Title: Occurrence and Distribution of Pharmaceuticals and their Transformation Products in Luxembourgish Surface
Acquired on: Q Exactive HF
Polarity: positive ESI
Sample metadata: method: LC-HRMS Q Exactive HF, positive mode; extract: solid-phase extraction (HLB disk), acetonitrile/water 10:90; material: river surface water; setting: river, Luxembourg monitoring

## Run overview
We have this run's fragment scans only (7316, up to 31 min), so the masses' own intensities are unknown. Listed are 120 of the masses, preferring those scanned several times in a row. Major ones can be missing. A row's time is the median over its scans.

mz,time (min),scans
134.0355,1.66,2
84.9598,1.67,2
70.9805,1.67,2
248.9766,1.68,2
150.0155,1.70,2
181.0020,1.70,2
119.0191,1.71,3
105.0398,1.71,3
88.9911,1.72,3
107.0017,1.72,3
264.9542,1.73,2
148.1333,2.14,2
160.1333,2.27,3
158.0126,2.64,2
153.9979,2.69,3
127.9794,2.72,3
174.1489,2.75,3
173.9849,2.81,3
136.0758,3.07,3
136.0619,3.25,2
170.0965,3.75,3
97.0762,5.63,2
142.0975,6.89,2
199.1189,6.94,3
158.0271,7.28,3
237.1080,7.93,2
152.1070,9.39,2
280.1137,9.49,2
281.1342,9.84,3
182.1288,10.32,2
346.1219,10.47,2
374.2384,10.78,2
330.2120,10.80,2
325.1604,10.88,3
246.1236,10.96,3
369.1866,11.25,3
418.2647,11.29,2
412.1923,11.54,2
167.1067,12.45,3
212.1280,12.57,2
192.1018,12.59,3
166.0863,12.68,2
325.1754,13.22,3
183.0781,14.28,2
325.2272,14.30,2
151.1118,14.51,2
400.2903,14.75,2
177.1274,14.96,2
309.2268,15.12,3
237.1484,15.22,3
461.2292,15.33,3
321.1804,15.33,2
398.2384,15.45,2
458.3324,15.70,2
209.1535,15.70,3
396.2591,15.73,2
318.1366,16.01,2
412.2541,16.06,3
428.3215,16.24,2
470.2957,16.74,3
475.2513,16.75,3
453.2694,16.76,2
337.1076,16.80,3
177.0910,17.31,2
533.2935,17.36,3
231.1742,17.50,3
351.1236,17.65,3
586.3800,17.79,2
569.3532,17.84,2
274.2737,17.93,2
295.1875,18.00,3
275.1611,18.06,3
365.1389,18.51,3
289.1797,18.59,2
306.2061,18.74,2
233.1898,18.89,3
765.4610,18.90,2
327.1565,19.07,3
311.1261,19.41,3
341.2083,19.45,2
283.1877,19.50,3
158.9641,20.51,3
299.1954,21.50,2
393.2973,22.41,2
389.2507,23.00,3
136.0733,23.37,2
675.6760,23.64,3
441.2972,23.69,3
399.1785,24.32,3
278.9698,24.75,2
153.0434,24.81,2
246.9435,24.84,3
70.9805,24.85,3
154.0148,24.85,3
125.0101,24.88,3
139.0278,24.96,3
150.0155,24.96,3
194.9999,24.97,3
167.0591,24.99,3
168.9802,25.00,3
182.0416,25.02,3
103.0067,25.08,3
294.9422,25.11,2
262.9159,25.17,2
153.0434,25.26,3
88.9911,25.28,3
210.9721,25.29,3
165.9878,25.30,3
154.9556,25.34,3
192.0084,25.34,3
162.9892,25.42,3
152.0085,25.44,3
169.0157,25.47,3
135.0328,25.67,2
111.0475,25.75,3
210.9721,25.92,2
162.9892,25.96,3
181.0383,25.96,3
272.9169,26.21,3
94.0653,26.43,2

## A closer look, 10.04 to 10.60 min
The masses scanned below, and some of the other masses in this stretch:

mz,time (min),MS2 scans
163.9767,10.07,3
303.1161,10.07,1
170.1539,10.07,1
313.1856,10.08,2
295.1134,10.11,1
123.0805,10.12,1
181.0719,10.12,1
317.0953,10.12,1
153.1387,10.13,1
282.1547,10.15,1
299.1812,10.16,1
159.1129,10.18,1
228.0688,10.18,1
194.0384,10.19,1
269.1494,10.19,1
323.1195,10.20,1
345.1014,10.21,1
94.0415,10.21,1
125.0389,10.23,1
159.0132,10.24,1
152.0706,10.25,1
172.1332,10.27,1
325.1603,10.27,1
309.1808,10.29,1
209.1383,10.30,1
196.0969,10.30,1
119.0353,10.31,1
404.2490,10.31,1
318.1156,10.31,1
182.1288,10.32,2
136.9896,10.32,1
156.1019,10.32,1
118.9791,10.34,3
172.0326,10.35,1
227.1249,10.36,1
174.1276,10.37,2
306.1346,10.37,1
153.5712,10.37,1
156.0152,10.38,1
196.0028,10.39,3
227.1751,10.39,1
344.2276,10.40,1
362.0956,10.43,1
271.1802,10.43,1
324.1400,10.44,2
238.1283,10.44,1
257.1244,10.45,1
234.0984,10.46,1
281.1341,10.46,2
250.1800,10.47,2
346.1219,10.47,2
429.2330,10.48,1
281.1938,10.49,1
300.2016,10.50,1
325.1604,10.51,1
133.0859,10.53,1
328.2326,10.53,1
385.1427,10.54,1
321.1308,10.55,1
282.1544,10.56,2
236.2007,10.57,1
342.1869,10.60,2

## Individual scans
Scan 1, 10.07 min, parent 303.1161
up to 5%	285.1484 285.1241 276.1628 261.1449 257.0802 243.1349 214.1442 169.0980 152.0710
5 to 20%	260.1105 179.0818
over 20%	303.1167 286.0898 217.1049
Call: Ion C10H20N2NaO7+, likely [M+Na]+ of C10H20N2O7; structure open. (p = 0.89). Likely class: Carboxylic acids and derivatives. Another ion of the same compound would help confirm this.
Assigned peaks:
- 179.0818 = C9H11N2O2+
- 217.1049 = C8H18NaO5+ (C2H2N2O2 lost)
- 260.1105 = C9H19NNaO6+ (HNCO lost)
- 286.0898 = C10H17NNaO7+ (NH3 lost)
- 303.1167 = C10H20N2NaO7+ (precursor)

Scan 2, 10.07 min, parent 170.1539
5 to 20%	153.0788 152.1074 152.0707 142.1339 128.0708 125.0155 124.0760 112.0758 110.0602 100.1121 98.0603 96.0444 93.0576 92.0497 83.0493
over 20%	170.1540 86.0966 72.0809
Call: Composition C10H20NO+; not identified further. (p = 1.00).
Possible structures for C10H19NO [M+H]+ (probability):
- 5% CC=C(C)C(=O)NCC(C)CC (in silico)
- 4% 3-methyl-N-(3-methylbutyl)but-2-enamide, CC(C)=CC(=O)NCCC(C)C
- 4% CCC(C)CNC(=O)C=C(C)C (in silico)
- 87% other
Assigned peaks:
- 72.0809 = C4H10N+ (C6H10O lost)
- 83.0493 = C5H7O+ (C5H13N lost)
- 86.0966 = C5H12N+ (C5H8O lost)
- 98.0603 = C5H8NO+ (C5H12 lost)
- 100.1121 = C6H14N+ (C4H6O lost)
- 112.0758 = C6H10NO+ (C4H10 lost)
- 170.1540 = C10H20NO+ (precursor)

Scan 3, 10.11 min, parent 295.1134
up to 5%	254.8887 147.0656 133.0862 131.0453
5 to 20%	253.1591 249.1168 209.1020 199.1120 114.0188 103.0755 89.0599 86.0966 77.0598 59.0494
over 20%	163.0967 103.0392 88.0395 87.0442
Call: Ranked ion formulas (unconfirmed): C10H19N2O8+ 0.69. Top candidate: [M+H]+ of C10H18N2O8. Assuming C10H19N2O8+: fragments: 209.1020 C8H17O6+, 163.0967 C7H15O4+, 133.0862 C6H13O3+, 131.0453 C4H7N2O3+, 114.0188 C4H4NO3+, 103.0755 C5H11O2+, 103.0392 C4H7O3+, 89.0599 C4H9O2+, 88.0395 C3H6NO2+, 87.0442 C4H7O2+, 86.0966 C5H12N+, 77.0598 C3H9O2+, 59.0494 C3H7O+.

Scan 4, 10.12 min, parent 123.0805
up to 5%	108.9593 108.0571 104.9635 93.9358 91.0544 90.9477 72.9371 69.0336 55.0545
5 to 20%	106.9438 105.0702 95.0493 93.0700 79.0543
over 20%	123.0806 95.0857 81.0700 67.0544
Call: Ion C8H11O+, likely [M+H]+ of C8H10O; structure open. (p = 0.95). Likely class: Phenols.
Possible structures for C8H10O [M+H]+ (probability):
- 6% 3,4-Xylenol, Cc1ccc(O)cc1C
- 4% 2-Methylbenzyl alcohol, Cc1ccccc1CO
- 4% 2,4-dimethylphenol, Cc1ccc(O)c(C)c1
- 4% 4-Ethylphenol, CCc1ccc(O)cc1
- 4% 2,6-Xylenol, Cc1cccc(C)c1O
- 78% other
Assigned peaks:
- 55.0545 = C4H7+ (C4H4O lost)
- 67.0544 = C5H7+ (C3H4O lost)
- 69.0336 = C4H5O+ (C4H6 lost)
- 79.0543 = C6H7+ (C2H4O lost)
- 81.0700 = C6H9+ (C2H2O lost)
- 93.0700 = C7H9+ (CH2O lost)
- 95.0493 = C6H7O+ (C2H4 lost)
- 95.0857 = C7H11+ (CO lost)
- 105.0702 = C8H9+ (H2O lost)
- 123.0806 = C8H11O+ (precursor)

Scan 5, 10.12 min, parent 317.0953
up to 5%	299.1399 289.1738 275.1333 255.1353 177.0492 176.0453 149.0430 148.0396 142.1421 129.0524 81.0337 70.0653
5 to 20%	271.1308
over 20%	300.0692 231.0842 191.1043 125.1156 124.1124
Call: Ion formula probably C16H17N2O3S+. (p = 0.68).
Possible structures for C16H13NO3S [M+NH4]+ (probability):
- 22% Nilino-1-naphthalenesulfonic acid, O=S(=O)(O)c1cccc2cccc(Nc3ccccc3)c12
- 78% other
Assigned peaks:
- 148.0396 = C8H6NO2+ (C8H11NOS lost)
- 149.0430 = C9H9S+ (C7H8N2O3 lost)
- 177.0492 = C9H9N2S+ (C7H8O3 lost)
- 231.0842 = C14H15OS+ (C2H2N2O2 lost)
- 300.0692 = C16H14NO3S+ (NH3 lost)

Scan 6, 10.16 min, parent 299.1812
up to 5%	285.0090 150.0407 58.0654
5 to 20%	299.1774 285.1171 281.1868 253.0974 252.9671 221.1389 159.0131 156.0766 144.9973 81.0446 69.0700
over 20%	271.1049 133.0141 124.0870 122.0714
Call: Composition C11H27N2O7+; not identified further. Another ion of the same compound would help confirm this.

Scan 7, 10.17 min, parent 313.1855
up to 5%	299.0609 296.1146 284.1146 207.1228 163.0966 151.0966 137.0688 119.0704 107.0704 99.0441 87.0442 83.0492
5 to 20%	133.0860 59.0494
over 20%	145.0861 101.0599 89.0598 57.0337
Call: Ion C13H29O8+, likely [M+H]+ of C13H28O8; structure open. (p = 1.00). Likely class: Glycerolipids.
Possible structures for C13H28O8 [M+H]+ (probability):
- 13% OCCOCCOCCOCC(O)COCCOCCO (in silico)
- 8% OCCOCCOCCOCC(CO)OCCOCCO
- 4% OCCOCCOCC(COCCO)OCCOCCO
- 3% pentaerythritol ethoxylate (3/4 EO/OH), OCCOCC(COCCO)(COCCO)COCCO
- 72% other
Assigned peaks:
- 57.0337 = C3H5O+
- 59.0494 = C3H7O+
- 87.0442 = C4H7O2+
- 89.0598 = C4H9O2+
- 101.0599 = C5H9O2+
- 107.0704 = C4H11O3+
- 133.0860 = C6H13O3+ (C7H16O5 lost)
- 145.0861 = C7H13O3+

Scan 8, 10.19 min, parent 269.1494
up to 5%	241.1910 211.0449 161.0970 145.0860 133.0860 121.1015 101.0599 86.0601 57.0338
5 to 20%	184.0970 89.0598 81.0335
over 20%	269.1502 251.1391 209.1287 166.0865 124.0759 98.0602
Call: Ion C13H21N2O4+, likely [M+H]+ of C13H20N2O4; structure open. (p = 0.78).
Possible structures for C13H20N2O4 [M+H]+ (probability):
- 15% O=C(O)CC(CCN1CCCC1=O)N1CCCC1=O (in silico)
- 85% other
Assigned peaks:
- 81.0335 = C5H5O+ (C8H16N2O3 lost)
- 89.0598 = C4H9O2+ (C9H12N2O2 lost)
- 98.0602 = C5H8NO+ (C8H13NO3 lost)
- 124.0759 = C7H10NO+ (C6H11NO3 lost)
- 166.0865 = C9H12NO2+ (C4H9NO2 lost)
- 184.0970 = C9H14NO3+ (C4H7NO lost)
- 209.1287 = C11H17N2O2+ (C2H4O2 lost)
- 251.1391 = C13H19N2O3+ (H2O lost)
- 269.1502 = C13H21N2O4+ (precursor)

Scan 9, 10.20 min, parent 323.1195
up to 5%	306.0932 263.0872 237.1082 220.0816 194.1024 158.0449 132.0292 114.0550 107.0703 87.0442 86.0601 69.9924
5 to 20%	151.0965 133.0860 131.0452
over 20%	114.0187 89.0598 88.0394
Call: The ion is best explained as C10H19N4O8+.
Assigned peaks:
- 88.0394 = C3H6NO2+
- 89.0598 = C4H9O2+
- 114.0187 = C4H4NO3+
- 131.0452 = C4H7N2O3+ (C6H12N2O5 lost)
- 133.0860 = C6H13O3+ (C4H6N4O5 lost)
- 151.0965 = C6H15O4+ (C4H4N4O4 lost)
- 220.0816 = C8H14NO6+ (C2H5N3O2 lost)

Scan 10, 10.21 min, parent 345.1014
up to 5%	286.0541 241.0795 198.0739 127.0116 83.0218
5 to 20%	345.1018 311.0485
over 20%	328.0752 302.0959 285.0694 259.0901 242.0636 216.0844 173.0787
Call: Precursor loses NH3 to 328.0752, HNCO to 302.0959. Ranked ion formulas (unconfirmed): C16H17N4O3S+ 0.76; C10H18N4NaO8+ 0.22. Top candidate: [M+H]+ of C16H16N4O3S. Assuming C16H17N4O3S+: assigned ions: 328.0752 C16H14N3O3S+, 302.0959 C15H16N3O2S+, 285.0694 C15H13N2O2S+, 259.0901 C14H15N2OS+, 242.0636 C14H12NOS+, 216.0844 C13H14NS+.

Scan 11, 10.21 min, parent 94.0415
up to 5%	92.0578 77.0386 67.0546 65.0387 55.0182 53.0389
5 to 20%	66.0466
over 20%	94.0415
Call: Precursor loses CO to 66.0466. Small ions: 65.0387 C5H5+, 55.0182 C3H3O+, 53.0389 C4H5+.

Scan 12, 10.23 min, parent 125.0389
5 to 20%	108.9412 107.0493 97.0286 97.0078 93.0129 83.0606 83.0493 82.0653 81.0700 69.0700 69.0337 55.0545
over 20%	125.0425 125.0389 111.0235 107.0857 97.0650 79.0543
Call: Precursor loses C2H4 to 97.0078.

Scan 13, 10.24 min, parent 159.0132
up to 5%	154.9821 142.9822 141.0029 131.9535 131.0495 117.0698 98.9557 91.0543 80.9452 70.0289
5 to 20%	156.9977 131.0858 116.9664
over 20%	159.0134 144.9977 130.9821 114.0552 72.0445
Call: Precursor loses C2H4 to 130.9821, C3H6 to 116.9664.

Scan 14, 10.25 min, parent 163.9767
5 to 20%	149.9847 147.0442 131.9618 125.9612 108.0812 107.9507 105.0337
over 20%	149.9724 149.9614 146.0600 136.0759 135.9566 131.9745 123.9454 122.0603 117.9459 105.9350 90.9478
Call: Likely inorganic or metal-containing ion. (p = 0.80)

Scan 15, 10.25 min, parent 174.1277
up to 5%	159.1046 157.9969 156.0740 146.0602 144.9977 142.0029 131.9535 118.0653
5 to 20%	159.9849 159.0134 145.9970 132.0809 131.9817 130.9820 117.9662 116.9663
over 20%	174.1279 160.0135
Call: Ion formula probably C12H16N+. Another ion of the same compound would help confirm this. Some main peaks are unassigned, so the spectrum may be mixed.

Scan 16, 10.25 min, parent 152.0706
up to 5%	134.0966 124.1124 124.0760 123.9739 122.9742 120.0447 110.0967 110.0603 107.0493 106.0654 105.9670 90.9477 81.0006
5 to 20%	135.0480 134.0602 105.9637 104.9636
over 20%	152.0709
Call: Composition C8H10NO2+; not identified further.

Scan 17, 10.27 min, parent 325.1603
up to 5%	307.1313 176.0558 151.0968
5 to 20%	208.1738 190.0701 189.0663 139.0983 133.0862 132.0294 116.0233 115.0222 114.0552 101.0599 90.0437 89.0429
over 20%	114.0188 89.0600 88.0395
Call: Small ions: 139.0983 C6H11N4+, 133.0862 C6H13O3+, 114.0552 C5H8NO2+, 114.0188 C4H4NO3+, 101.0599 C5H9O2+, 89.0600 C4H9O2+, 88.0395 C3H6NO2+. Commonly read as 89.0600 (polyethylene glycol unit), though other structures fit. Ranked ion formulas (unconfirmed): C12H25N2O8+ 0.25.

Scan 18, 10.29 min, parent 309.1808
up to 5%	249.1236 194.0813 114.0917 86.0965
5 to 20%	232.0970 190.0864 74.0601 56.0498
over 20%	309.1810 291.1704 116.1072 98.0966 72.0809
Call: [M+H]+ of Diacetolol (C16H24N2O4); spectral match. CC(=O)Nc1ccc(OCC(O)CNC(C)C)c(C(C)=O)c1.
Assigned peaks:
- 56.0498 = C3H6N+
- 72.0809 = C4H10N+
- 74.0601 = C3H8NO+
- 86.0965 = C5H12N+
- 98.0966 = C6H12N+
- 114.0917 = C6H12NO+ (C10H13NO3 lost)
- 116.1072 = C6H14NO+ (C10H11NO3 lost)
- 190.0864 = C11H12NO2+ (C5H13NO2 lost)
- 194.0813 = C10H12NO3+ (C6H13NO lost)
- 232.0970 = C13H14NO3+
- 249.1236 = C13H17N2O3+ (C3H8O lost)
- 291.1704 = C16H23N2O3+ (H2O lost)
- 309.1810 = C16H25N2O4+ (precursor)

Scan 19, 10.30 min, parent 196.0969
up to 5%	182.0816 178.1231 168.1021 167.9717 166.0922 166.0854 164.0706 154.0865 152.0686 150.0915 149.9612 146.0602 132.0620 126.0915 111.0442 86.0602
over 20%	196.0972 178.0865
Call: Composition C10H14NO3+; not identified further. (p = 1.00).
Assigned peaks:
- 126.0915 = C7H12NO+ (C3H2O2 lost)
- 146.0602 = C9H8NO+
- 150.0915 = C9H12NO+ (CH2O2 lost)
- 154.0865 = C8H12NO2+ (C2H2O lost)
- 164.0706 = C9H10NO2+ (CH4O lost)
- 168.1021 = C9H14NO2+ (CO lost)
- 178.0865 = C10H12NO2+ (H2O lost)
- 196.0972 = C10H14NO3+ (precursor)

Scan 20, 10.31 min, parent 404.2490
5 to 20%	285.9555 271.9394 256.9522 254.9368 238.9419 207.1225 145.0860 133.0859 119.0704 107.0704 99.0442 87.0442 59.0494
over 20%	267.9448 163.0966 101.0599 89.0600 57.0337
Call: Ion C16H38NO10+, likely [M+NH4]+ of C16H34O10; structure open. (p = 0.96).
Possible structures for C16H34O10 [M+NH4]+ (probability):
- 14% OCCOCC(COCCOCC(COCCO)OCCO)OCCO
- 6% OCCOCCOCC(O)COCCOCC(O)COCCOCCO (in silico)
- 5% OCCOCC(COCCO)OCCOC(COCCO)COCCO (in silico)
- 75% other
Assigned peaks:
- 57.0337 = C3H5O+
- 59.0494 = C3H7O+
- 87.0442 = C4H7O2+
- 89.0600 = C4H9O2+
- 99.0442 = C5H7O2+
- 101.0599 = C5H9O2+
- 107.0704 = C4H11O3+
- 119.0704 = C5H11O3+
- 133.0859 = C6H13O3+
- 145.0860 = C7H13O3+
- 163.0966 = C7H15O4+
- 207.1225 = C9H19O5+

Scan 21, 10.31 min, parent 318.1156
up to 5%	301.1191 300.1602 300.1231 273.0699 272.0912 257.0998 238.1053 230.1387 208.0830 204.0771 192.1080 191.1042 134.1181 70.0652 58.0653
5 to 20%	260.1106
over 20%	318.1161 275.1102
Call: Ion formula probably C11H21NNaO8+. (p = 0.60).
Assigned peaks:
- 260.1106 = C9H19NNaO6+ (C2H2O2 lost)
- 275.1102 = C10H20NaO7+ (HNCO lost)
- 318.1161 = C11H21NNaO8+ (precursor)

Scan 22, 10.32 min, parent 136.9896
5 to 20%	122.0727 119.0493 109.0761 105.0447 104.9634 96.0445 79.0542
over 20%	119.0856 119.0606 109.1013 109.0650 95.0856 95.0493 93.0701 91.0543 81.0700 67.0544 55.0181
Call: Precursor loses CH4O to 104.9634. Small ions: 55.0181 C3H3O+.

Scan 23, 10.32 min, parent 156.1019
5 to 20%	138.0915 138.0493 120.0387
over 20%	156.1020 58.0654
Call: Ion C8H14NO2+, likely [M+H]+ of C8H13NO2; structure open. (p = 0.87).
Possible structures for C8H13NO2 [M+H]+ (probability):
- 13% 2-ethyl-1,2,3,6-tetrahydropyridine-5-carboxylic acid, CCC1CC=C(C(=O)O)CN1
- 5% 9-methyl-3-oxa-9-azabicyclo[3.3.1]nonan-7-one, CN1C2COCC1CC(=O)C2
- 82% other
Assigned peaks:
- 58.0654 = C3H8N+ (C5H6O2 lost)
- 138.0915 = C8H12NO+ (H2O lost)
- 156.1020 = C8H14NO2+ (precursor)

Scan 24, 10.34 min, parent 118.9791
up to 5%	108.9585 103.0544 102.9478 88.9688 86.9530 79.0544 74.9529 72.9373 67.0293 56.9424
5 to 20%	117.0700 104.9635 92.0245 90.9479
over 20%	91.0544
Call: Not annotated.

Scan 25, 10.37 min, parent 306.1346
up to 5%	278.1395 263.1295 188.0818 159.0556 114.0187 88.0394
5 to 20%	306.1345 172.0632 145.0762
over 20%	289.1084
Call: Ion C17H16N5O+, likely [M+H]+ of C17H15N5O; structure open. (p = 0.95). Likely class: Benzimidazoles.
Assigned peaks:
- 145.0762 = C9H9N2+ (C8H7N3O lost)
- 172.0632 = C10H8N2O+•
- 289.1084 = C17H13N4O+ (NH3 lost)
- 306.1345 = C17H16N5O+ (precursor)

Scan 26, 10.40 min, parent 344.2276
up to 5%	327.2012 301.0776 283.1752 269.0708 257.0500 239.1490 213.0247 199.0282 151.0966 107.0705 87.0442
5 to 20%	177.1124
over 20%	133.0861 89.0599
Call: [M+NH4]+ of C14H30O8: heptaethylene glycol, OCCOCCOCCOCCOCCOCCOCCO, or an isomer much like it. (p = 0.97). Likely class: Organooxygen compounds.
Possible structures for C14H30O8 [M+NH4]+ (probability):
- 48% heptaethylene glycol, OCCOCCOCCOCCOCCOCCOCCO
- 52% other
Assigned peaks:
- 89.0599 = C4H9O2+
- 133.0861 = C6H13O3+
- 177.1124 = C8H17O4+
- 327.2012 = C14H31O8+ (NH3 lost)

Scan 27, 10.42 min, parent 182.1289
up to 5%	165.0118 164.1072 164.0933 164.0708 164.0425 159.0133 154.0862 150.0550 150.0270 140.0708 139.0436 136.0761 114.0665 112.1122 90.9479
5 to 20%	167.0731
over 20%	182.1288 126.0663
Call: Ion formula probably C9H16N3O+. (p = 0.68).
Assigned peaks:
- 126.0663 = C5H8N3O+ (C4H8 lost)
- 182.1288 = C9H16N3O+ (precursor)

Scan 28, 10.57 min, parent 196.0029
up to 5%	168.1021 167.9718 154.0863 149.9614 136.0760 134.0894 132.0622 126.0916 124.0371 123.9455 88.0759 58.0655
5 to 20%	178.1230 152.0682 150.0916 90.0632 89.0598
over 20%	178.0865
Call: Reads as iron adduct ion (FeC4H12O5+). This scan alone may not settle the call. (p = 0.95)

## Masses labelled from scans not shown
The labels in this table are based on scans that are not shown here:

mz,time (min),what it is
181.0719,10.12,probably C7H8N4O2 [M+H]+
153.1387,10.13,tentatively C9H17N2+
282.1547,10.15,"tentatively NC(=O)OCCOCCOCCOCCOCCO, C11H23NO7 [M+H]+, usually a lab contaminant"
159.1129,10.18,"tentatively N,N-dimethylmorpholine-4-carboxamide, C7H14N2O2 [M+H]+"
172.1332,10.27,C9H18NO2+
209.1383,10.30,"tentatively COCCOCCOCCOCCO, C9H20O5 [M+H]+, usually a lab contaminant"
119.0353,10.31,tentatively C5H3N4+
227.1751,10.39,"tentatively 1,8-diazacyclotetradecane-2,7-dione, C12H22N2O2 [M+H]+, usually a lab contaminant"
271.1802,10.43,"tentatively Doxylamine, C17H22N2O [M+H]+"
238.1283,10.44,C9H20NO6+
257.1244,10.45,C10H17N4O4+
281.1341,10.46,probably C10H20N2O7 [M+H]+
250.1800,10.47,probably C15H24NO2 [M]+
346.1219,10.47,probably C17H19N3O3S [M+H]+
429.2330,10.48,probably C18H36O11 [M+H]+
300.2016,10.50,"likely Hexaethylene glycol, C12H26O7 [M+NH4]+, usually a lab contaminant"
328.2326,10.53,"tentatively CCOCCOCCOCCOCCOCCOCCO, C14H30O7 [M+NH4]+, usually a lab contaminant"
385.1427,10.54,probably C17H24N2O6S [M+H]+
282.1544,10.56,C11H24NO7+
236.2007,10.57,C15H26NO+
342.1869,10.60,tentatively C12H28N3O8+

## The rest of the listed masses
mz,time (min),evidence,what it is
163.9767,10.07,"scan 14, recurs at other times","probably an inorganic or metal-containing ion (perhaps background, or a peak's tail)"
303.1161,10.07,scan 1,probably C10H20N2O7 [M+Na]+
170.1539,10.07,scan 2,C10H20NO+
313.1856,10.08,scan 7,probably C13H28O8 [M+H]+
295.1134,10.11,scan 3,unassigned
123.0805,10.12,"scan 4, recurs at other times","probably C8H10O [M+H]+ (perhaps background, or a peak's tail)"
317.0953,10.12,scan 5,tentatively C16H17N2O3S+
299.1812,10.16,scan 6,probably C11H27N2O7+
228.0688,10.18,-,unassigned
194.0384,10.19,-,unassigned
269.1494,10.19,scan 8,probably C13H20N2O4 [M+H]+
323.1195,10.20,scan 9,C10H19N4O8+
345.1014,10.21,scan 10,unassigned
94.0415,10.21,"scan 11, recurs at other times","unassigned (perhaps background, or a peak's tail)"
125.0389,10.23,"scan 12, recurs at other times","unassigned (perhaps background, or a peak's tail)"
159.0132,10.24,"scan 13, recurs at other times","unassigned (perhaps background, or a peak's tail)"
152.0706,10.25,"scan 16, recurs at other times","probably C8H10NO2+ (perhaps background, or a peak's tail)"
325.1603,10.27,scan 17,unassigned
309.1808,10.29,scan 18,"putatively Diacetolol, C16H24N2O4 [M+H]+"
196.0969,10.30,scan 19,C10H14NO3+
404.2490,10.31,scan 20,"probably C16H34O10 [M+NH4]+, in a PEG-type series, so probably a contaminant"
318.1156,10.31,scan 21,tentatively C11H21NNaO8+
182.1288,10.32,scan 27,tentatively C9H16N3O+
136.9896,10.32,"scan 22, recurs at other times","unassigned (perhaps background, or a peak's tail)"
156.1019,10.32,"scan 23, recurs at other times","probably C8H13NO2 [M+H]+ (perhaps background, or a peak's tail)"
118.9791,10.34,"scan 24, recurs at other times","unassigned (perhaps background, or a peak's tail)"
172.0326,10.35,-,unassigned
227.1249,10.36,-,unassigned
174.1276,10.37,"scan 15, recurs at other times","tentatively C12H16N+ (the spectrum may be mixed) (perhaps background, or a peak's tail)"
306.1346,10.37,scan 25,probably C17H15N5O [M+H]+
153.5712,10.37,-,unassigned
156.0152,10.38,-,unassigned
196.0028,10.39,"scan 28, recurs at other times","probably an iron adduct ion (perhaps background, or a peak's tail)"
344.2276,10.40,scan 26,"heptaethylene glycol or an isomer, C14H30O8 [M+NH4]+, usually a lab contaminant"
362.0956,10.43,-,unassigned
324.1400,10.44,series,"likely an ethoxylated polymer, one of a series 44.026 Da apart in neutral mass"
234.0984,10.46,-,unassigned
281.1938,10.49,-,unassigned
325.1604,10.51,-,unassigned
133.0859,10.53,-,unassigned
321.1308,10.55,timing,"probably [M+K]+ of the molecule that gives 300.2016 (likely Hexaethylene glycol), usually a lab contaminant"

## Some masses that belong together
- At 10.50 min, 2 masses probably come from one molecule, likely Hexaethylene glycol (C12H26O7), usually a lab contaminant: 300.2016 [M+NH4]+ and 321.1308 [M+K]+.